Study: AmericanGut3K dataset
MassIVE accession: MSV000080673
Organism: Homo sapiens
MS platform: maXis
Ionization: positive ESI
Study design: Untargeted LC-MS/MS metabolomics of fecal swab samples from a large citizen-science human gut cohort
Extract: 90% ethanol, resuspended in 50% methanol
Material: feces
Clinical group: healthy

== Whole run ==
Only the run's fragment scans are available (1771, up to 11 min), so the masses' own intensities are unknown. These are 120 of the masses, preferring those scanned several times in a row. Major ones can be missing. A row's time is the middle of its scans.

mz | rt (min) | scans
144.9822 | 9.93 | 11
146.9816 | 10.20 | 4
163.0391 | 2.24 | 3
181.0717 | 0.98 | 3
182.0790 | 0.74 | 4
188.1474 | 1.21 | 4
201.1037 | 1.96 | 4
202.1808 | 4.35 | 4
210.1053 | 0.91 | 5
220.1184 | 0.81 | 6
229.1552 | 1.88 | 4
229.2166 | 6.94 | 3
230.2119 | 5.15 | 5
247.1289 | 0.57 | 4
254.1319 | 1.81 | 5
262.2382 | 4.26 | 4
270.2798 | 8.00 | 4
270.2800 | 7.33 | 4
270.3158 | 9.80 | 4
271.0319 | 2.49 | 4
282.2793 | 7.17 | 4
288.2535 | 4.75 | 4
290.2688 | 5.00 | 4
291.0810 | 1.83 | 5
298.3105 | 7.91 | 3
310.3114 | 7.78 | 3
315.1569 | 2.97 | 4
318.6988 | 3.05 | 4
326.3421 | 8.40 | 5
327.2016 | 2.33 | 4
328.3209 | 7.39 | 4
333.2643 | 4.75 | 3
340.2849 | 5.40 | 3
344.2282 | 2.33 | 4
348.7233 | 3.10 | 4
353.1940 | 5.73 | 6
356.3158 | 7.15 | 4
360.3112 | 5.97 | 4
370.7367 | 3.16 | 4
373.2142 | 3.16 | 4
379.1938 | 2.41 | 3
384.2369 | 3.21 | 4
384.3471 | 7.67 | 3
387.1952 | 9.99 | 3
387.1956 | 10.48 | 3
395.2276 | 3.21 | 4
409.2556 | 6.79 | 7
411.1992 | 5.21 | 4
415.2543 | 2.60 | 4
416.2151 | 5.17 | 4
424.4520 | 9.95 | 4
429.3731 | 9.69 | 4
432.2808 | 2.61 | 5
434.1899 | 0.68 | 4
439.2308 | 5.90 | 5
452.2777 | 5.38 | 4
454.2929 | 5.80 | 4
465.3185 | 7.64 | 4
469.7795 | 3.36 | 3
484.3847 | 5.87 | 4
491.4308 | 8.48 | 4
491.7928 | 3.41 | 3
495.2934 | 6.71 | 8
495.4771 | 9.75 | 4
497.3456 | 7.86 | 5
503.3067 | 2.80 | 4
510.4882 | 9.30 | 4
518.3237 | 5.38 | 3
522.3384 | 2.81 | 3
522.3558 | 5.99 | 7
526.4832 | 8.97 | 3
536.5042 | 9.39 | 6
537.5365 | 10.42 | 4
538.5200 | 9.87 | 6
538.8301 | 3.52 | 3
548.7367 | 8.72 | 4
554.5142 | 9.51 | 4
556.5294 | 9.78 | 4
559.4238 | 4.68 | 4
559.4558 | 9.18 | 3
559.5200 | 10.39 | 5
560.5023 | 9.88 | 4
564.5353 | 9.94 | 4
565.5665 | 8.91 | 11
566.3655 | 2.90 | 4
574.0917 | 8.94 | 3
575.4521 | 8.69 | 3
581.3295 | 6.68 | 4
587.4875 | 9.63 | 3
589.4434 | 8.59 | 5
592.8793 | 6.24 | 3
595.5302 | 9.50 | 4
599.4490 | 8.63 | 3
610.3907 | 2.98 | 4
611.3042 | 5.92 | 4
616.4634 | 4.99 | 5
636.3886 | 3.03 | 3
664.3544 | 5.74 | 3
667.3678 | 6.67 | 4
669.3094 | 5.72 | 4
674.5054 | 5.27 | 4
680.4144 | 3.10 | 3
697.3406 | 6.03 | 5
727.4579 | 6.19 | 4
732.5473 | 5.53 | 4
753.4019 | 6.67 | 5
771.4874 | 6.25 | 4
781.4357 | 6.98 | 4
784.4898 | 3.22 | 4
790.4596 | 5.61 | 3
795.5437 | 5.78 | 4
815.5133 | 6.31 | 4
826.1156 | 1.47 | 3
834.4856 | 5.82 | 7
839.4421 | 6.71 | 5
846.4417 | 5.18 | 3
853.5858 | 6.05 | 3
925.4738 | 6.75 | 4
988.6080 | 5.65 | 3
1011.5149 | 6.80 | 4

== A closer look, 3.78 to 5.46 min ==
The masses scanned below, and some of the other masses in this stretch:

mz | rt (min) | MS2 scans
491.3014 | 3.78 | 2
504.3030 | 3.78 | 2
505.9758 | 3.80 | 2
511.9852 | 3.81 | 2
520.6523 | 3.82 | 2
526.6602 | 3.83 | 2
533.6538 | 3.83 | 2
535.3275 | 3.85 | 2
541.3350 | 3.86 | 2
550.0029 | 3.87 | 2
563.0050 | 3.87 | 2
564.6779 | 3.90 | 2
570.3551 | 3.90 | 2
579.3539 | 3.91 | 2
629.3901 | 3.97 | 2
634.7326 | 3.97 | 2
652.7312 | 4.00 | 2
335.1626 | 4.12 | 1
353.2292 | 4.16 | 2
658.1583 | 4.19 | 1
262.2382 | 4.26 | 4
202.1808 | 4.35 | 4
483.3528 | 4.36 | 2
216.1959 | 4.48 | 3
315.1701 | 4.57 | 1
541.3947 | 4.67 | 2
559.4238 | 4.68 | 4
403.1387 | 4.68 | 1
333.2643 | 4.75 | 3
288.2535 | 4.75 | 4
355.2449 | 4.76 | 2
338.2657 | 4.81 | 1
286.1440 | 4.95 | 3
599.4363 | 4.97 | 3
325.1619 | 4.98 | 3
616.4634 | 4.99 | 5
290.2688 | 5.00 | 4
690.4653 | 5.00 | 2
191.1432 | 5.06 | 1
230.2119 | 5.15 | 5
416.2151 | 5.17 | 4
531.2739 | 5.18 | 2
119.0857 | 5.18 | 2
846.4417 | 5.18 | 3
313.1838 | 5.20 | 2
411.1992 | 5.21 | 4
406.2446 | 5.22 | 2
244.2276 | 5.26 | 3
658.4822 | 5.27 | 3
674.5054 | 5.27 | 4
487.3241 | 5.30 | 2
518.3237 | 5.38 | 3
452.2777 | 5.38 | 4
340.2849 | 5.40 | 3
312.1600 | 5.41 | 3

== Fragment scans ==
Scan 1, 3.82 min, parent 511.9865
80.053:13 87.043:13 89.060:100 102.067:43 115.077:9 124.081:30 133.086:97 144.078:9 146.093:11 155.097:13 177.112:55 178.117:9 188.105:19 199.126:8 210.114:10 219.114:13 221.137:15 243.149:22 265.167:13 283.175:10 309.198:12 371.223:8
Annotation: By mass alone: 146.093 C5H12N3O2+, 89.060 C4H9O2+.

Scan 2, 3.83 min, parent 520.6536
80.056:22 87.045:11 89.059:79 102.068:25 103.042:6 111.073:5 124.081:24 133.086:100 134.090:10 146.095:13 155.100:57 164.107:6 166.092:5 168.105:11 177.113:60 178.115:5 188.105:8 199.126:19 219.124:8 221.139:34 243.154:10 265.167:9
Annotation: By mass alone: 89.059 C4H9O2+.

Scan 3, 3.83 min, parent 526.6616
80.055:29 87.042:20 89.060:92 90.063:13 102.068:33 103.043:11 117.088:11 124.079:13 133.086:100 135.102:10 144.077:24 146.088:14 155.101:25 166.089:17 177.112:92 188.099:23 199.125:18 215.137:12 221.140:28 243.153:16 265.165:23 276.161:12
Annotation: By mass alone: 135.102 C6H15O3+, 89.060 C4H9O2+.

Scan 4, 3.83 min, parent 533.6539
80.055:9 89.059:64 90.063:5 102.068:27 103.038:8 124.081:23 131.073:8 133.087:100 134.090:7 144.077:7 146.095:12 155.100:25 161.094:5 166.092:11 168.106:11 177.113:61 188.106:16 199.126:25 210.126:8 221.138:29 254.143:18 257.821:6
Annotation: By mass alone: 144.077 C5H10N3O2+, 89.059 C4H9O2+.

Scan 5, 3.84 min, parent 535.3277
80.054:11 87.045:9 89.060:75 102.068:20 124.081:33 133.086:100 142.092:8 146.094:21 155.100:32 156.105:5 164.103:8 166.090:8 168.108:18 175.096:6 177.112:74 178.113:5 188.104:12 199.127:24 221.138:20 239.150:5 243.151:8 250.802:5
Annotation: Ion formula probably C30H47O8+. A better scan would help confirm this.
Assigned peaks: 87.045 = C4H7O2+; 175.096 = C8H15O4+; 239.150 = C10H23O6+

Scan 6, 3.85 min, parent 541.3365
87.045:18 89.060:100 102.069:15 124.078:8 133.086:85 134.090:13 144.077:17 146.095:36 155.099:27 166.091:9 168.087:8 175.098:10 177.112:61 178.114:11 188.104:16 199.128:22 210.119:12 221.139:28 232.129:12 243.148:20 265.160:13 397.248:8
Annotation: By mass alone: 144.077 C5H10N3O2+, 89.060 C4H9O2+, 87.045 C4H7O2+.

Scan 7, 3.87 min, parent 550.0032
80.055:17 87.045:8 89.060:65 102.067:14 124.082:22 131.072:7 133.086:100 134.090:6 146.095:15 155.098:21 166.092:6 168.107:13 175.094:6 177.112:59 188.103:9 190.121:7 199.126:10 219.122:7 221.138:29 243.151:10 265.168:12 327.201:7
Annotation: By mass alone: 89.060 C4H9O2+.

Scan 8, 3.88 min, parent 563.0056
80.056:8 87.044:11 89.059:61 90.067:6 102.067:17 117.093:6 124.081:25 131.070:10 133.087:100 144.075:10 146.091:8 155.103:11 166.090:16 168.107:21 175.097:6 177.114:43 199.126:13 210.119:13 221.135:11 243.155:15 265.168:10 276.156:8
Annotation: By mass alone: 89.059 C4H9O2+, 87.044 C4H7O2+.

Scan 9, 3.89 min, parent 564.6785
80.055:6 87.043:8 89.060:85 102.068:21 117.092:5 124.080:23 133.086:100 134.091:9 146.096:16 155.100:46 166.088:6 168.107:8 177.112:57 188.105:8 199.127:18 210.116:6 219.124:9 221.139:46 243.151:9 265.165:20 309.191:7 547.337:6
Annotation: By mass alone: 146.096 C10H12N+, 117.092 C6H13O2+, 89.060 C4H9O2+.

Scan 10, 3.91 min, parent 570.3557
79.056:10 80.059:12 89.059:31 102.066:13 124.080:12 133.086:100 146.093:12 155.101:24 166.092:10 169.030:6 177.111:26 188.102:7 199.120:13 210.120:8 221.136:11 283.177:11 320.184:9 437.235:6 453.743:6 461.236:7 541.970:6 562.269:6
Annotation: By mass alone: 102.066 C3H8N3O+.

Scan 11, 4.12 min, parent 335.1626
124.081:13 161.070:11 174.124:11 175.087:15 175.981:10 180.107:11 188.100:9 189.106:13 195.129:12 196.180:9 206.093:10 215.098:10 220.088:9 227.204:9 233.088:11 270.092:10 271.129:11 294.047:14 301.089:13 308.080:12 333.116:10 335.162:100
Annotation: Ion formula probably C20H24NaO3+. This ion alone may not settle the call. Some main peaks are unassigned, so the spectrum may be mixed.

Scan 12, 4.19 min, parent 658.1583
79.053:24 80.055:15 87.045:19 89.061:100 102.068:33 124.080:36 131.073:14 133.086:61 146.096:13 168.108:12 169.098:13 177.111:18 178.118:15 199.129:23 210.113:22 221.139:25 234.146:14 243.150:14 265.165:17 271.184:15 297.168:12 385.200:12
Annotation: By mass alone: 169.098 C8H13N2O2+, 146.096 C10H12N+, 87.045 C4H7O2+.

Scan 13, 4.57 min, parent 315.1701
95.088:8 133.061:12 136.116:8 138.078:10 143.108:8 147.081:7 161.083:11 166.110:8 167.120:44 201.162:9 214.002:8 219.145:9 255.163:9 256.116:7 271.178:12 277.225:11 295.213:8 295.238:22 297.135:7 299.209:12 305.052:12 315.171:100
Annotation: No annotation.

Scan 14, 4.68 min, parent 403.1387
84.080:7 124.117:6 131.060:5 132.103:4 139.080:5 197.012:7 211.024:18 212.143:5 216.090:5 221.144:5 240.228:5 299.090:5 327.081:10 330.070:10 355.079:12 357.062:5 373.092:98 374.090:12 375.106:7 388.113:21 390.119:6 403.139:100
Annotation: Ion C21H23O8+, likely [M+H]+ of C21H22O8; structure open. Class: Flavonoids.
Assigned peaks: 211.024 = C9H7O6+ (C12H16O2 lost); 373.092 = C19H17O8+ (C2H6 lost); 403.139 = precursor
Candidates for C21H22O8 [M+H]+, with the chance of each: Nobiletin, COc1ccc(-c2cc(=O)c3c(OC)c(OC)c(OC)c(OC)c3o2)cc1OC: 10%; Hexamethylquercetagetin, COc1ccc(-c2oc3cc(OC)c(OC)c(OC)c3c(=O)c2OC)cc1OC: 6%; COc1ccc(OC)c(-c2cc(=O)c3c(OC)c(OC)c(OC)c(OC)c3o2)c1: 6%; other: 78%

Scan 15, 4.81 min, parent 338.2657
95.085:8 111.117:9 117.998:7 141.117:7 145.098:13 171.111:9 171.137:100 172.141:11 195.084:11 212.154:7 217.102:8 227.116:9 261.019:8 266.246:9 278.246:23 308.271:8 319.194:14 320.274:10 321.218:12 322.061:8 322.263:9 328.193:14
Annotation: By mass alone: 111.117 C8H15+.

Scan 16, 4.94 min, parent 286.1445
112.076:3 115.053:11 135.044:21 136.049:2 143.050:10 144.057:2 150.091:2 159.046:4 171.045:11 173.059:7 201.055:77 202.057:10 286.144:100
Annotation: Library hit: Piperine; C17H19NO3; [M+H]+; c1(C=CC=CC(=O)N2CCCCC2)ccc2c(c1)OCO2.
Assigned peaks: 112.076 = C6H10NO+ (C11H10O2 lost); 135.044 = C8H7O2+ (C9H13NO lost); 143.050 = C10H7O+ (C7H13NO2 lost); 150.091 = C9H12NO+ (C8H8O2 lost); 171.045 = C11H7O2+ (C6H13NO lost); 173.059 = C11H9O2+ (C6H11NO lost); 201.055 = C12H9O3+ (C5H11N lost); 286.144 = precursor

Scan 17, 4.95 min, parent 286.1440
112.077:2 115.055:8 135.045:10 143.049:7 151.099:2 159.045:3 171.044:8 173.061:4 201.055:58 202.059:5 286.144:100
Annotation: [M+H]+, C17H19NO3, O=C(C=CC=Cc1ccc2c(c1)OCO2)N1CCCCC1, Piperine [level 2].
Assigned peaks: 112.077 = C6H10NO+ (C11H10O2 lost); 115.055 = C9H7+ (C8H13NO3 lost); 135.045 = C8H7O2+ (C9H13NO lost); 143.049 = C10H7O+ (C7H13NO2 lost); 159.045 = C10H7O2+ (C7H13NO lost); 171.044 = C11H7O2+ (C6H13NO lost); 173.061 = C11H9O2+ (C6H11NO lost); 201.055 = C12H9O3+ (C5H11N lost); 286.144 = precursor

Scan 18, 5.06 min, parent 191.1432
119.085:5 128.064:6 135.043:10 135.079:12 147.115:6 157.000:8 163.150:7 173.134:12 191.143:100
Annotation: Ion formula probably C13H19O+.

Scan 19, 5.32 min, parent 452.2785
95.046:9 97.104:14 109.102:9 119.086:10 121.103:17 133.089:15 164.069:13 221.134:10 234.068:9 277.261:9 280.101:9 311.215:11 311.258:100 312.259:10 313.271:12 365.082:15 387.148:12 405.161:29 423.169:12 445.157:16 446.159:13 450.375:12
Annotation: Fragments are those of a lysophosphatidylethanolamine. Mass fits LPE 16:1, C21H42NO7P, as [M+H]+.
Assigned peaks: 119.086 = C9H11+; 221.134 = C17H17+; 311.258 = C19H35O3+ (C2H8NO4P lost)

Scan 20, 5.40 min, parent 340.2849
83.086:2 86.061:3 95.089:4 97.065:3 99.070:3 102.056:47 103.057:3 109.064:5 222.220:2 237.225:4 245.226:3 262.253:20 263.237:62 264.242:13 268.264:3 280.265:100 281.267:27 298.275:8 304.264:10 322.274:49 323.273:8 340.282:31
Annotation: Ion formula C20H38NO3+; adduct and structure open.
Assigned peaks: 102.056 = C4H8NO2+; 109.064 = C7H9O+; 262.253 = C18H32N+ (C2H6O3 lost); 263.237 = C18H31O+ (C2H7NO2 lost); 280.265 = C18H34NO+ (C2H4O2 lost); 298.275 = C18H36NO2+ (C2H2O lost); 304.264 = C20H34NO+ (2 H2O lost); 322.274 = C20H36NO2+ (H2O lost); 340.282 = precursor
Candidates for C20H37NO3 [M+H]+, with the chance of each: N-[(E,2S)-1-hydroxy-3-oxooctadec-4-en-2-yl]acetamide, CCCCCCCCCCCCCC=CC(=O)C(CO)NC(C)=O: 33%; other: 67%

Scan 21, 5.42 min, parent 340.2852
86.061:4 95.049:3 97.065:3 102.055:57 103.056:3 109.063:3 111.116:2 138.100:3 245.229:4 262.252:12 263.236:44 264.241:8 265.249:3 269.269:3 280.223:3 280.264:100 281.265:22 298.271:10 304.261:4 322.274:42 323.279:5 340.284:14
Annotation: Ion formula C20H38NO3+; adduct and structure open.
Assigned peaks: 86.061 = C4H8NO+; 102.055 = C4H8NO2+; 263.236 = C18H31O+ (C2H7NO2 lost); 280.264 = C18H34NO+ (C2H4O2 lost); 322.274 = C20H36NO2+ (H2O lost); 340.284 = precursor
Candidates for C20H37NO3 [M+H]+, with the chance of each: N-[(E,2S)-1-hydroxy-3-oxooctadec-4-en-2-yl]acetamide, CCCCCCCCCCCCCC=CC(=O)C(CO)NC(C)=O: 33%; other: 67%

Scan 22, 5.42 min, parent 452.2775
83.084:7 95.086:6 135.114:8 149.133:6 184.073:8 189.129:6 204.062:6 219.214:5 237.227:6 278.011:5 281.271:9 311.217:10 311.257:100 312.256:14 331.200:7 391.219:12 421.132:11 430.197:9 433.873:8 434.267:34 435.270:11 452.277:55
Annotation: Ion formula C21H43NO7P+; adduct and structure open. Class: Glycerophospholipids.
Assigned peaks: 95.086 = C7H11+; 149.133 = C11H17+; 184.073 = C5H15NO4P+; 311.257 = C19H35O3+ (C2H8NO4P lost); 434.267 = C21H41NO6P+ (H2O lost); 452.277 = precursor

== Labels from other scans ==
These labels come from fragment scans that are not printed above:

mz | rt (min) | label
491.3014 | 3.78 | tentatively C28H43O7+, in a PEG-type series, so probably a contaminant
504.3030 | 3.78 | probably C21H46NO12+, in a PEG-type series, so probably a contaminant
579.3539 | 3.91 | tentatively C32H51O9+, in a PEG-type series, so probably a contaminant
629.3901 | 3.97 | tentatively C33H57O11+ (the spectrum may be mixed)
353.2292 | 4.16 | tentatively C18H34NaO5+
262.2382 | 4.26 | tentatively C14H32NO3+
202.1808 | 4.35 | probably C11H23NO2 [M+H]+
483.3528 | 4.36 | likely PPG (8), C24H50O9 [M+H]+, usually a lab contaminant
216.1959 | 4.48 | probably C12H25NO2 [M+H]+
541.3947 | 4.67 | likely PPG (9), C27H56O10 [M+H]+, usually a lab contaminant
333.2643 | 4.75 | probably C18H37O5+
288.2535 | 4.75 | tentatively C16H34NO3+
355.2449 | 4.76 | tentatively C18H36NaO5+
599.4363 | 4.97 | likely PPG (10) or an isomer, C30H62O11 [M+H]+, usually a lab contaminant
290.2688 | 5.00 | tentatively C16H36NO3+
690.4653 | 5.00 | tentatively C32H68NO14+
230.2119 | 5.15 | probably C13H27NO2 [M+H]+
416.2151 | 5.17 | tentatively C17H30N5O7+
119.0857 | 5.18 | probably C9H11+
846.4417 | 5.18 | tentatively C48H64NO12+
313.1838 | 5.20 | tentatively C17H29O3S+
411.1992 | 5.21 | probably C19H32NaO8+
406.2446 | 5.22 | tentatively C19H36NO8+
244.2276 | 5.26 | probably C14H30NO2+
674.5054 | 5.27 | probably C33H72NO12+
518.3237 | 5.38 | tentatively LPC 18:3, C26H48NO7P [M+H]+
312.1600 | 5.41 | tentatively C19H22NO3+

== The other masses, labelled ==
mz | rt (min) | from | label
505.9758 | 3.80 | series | probably an ethoxylated polymer, one of a series 44.026 Da apart in neutral mass
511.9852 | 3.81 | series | probably an ethoxylated polymer, one of a series 44.026 Da apart in neutral mass
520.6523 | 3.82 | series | probably an ethoxylated polymer, one of a series 44.026 Da apart in neutral mass
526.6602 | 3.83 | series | probably an ethoxylated polymer, one of a series 44.026 Da apart in neutral mass
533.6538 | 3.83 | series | probably an ethoxylated polymer, one of a series 44.026 Da apart in neutral mass
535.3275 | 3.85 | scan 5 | tentatively C30H47O8+, in a PEG-type series, so probably a contaminant
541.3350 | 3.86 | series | probably an ethoxylated polymer, one of a series 44.026 Da apart in neutral mass
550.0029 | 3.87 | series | probably an ethoxylated polymer, one of a series 44.026 Da apart in neutral mass
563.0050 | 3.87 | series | probably an ethoxylated polymer, one of a series 44.026 Da apart in neutral mass
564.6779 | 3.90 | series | probably an ethoxylated polymer, one of a series 44.026 Da apart in neutral mass
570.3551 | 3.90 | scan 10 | unassigned
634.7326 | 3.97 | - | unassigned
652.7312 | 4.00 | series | probably an ethoxylated polymer, one of a series 44.026 Da apart in neutral mass
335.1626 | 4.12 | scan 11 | tentatively C20H24NaO3+ (the spectrum may be mixed)
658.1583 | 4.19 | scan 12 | unassigned
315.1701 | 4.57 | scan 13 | unassigned
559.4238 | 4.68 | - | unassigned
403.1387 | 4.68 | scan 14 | probably C21H22O8 [M+H]+
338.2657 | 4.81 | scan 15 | unassigned
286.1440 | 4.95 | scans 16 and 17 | putatively Piperine, C17H19NO3 [M+H]+
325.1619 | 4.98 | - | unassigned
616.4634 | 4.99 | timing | probably [M+NH4]+ of the molecule that gives 599.4363 (likely PPG (10) or an isomer), usually a lab contaminant
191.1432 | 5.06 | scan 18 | tentatively C13H19O+
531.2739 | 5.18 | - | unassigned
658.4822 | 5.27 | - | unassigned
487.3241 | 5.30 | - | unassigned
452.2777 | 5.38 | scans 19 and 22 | LPE 16:1, C21H42NO7P [M+H]+
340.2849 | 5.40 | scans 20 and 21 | C20H38NO3+

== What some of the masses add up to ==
- At 4.97 min, 2 masses probably come from one molecule, likely PPG (10) or an isomer (C30H62O11), usually a lab contaminant: 599.4363 [M+H]+ and 616.4634 [M+NH4]+.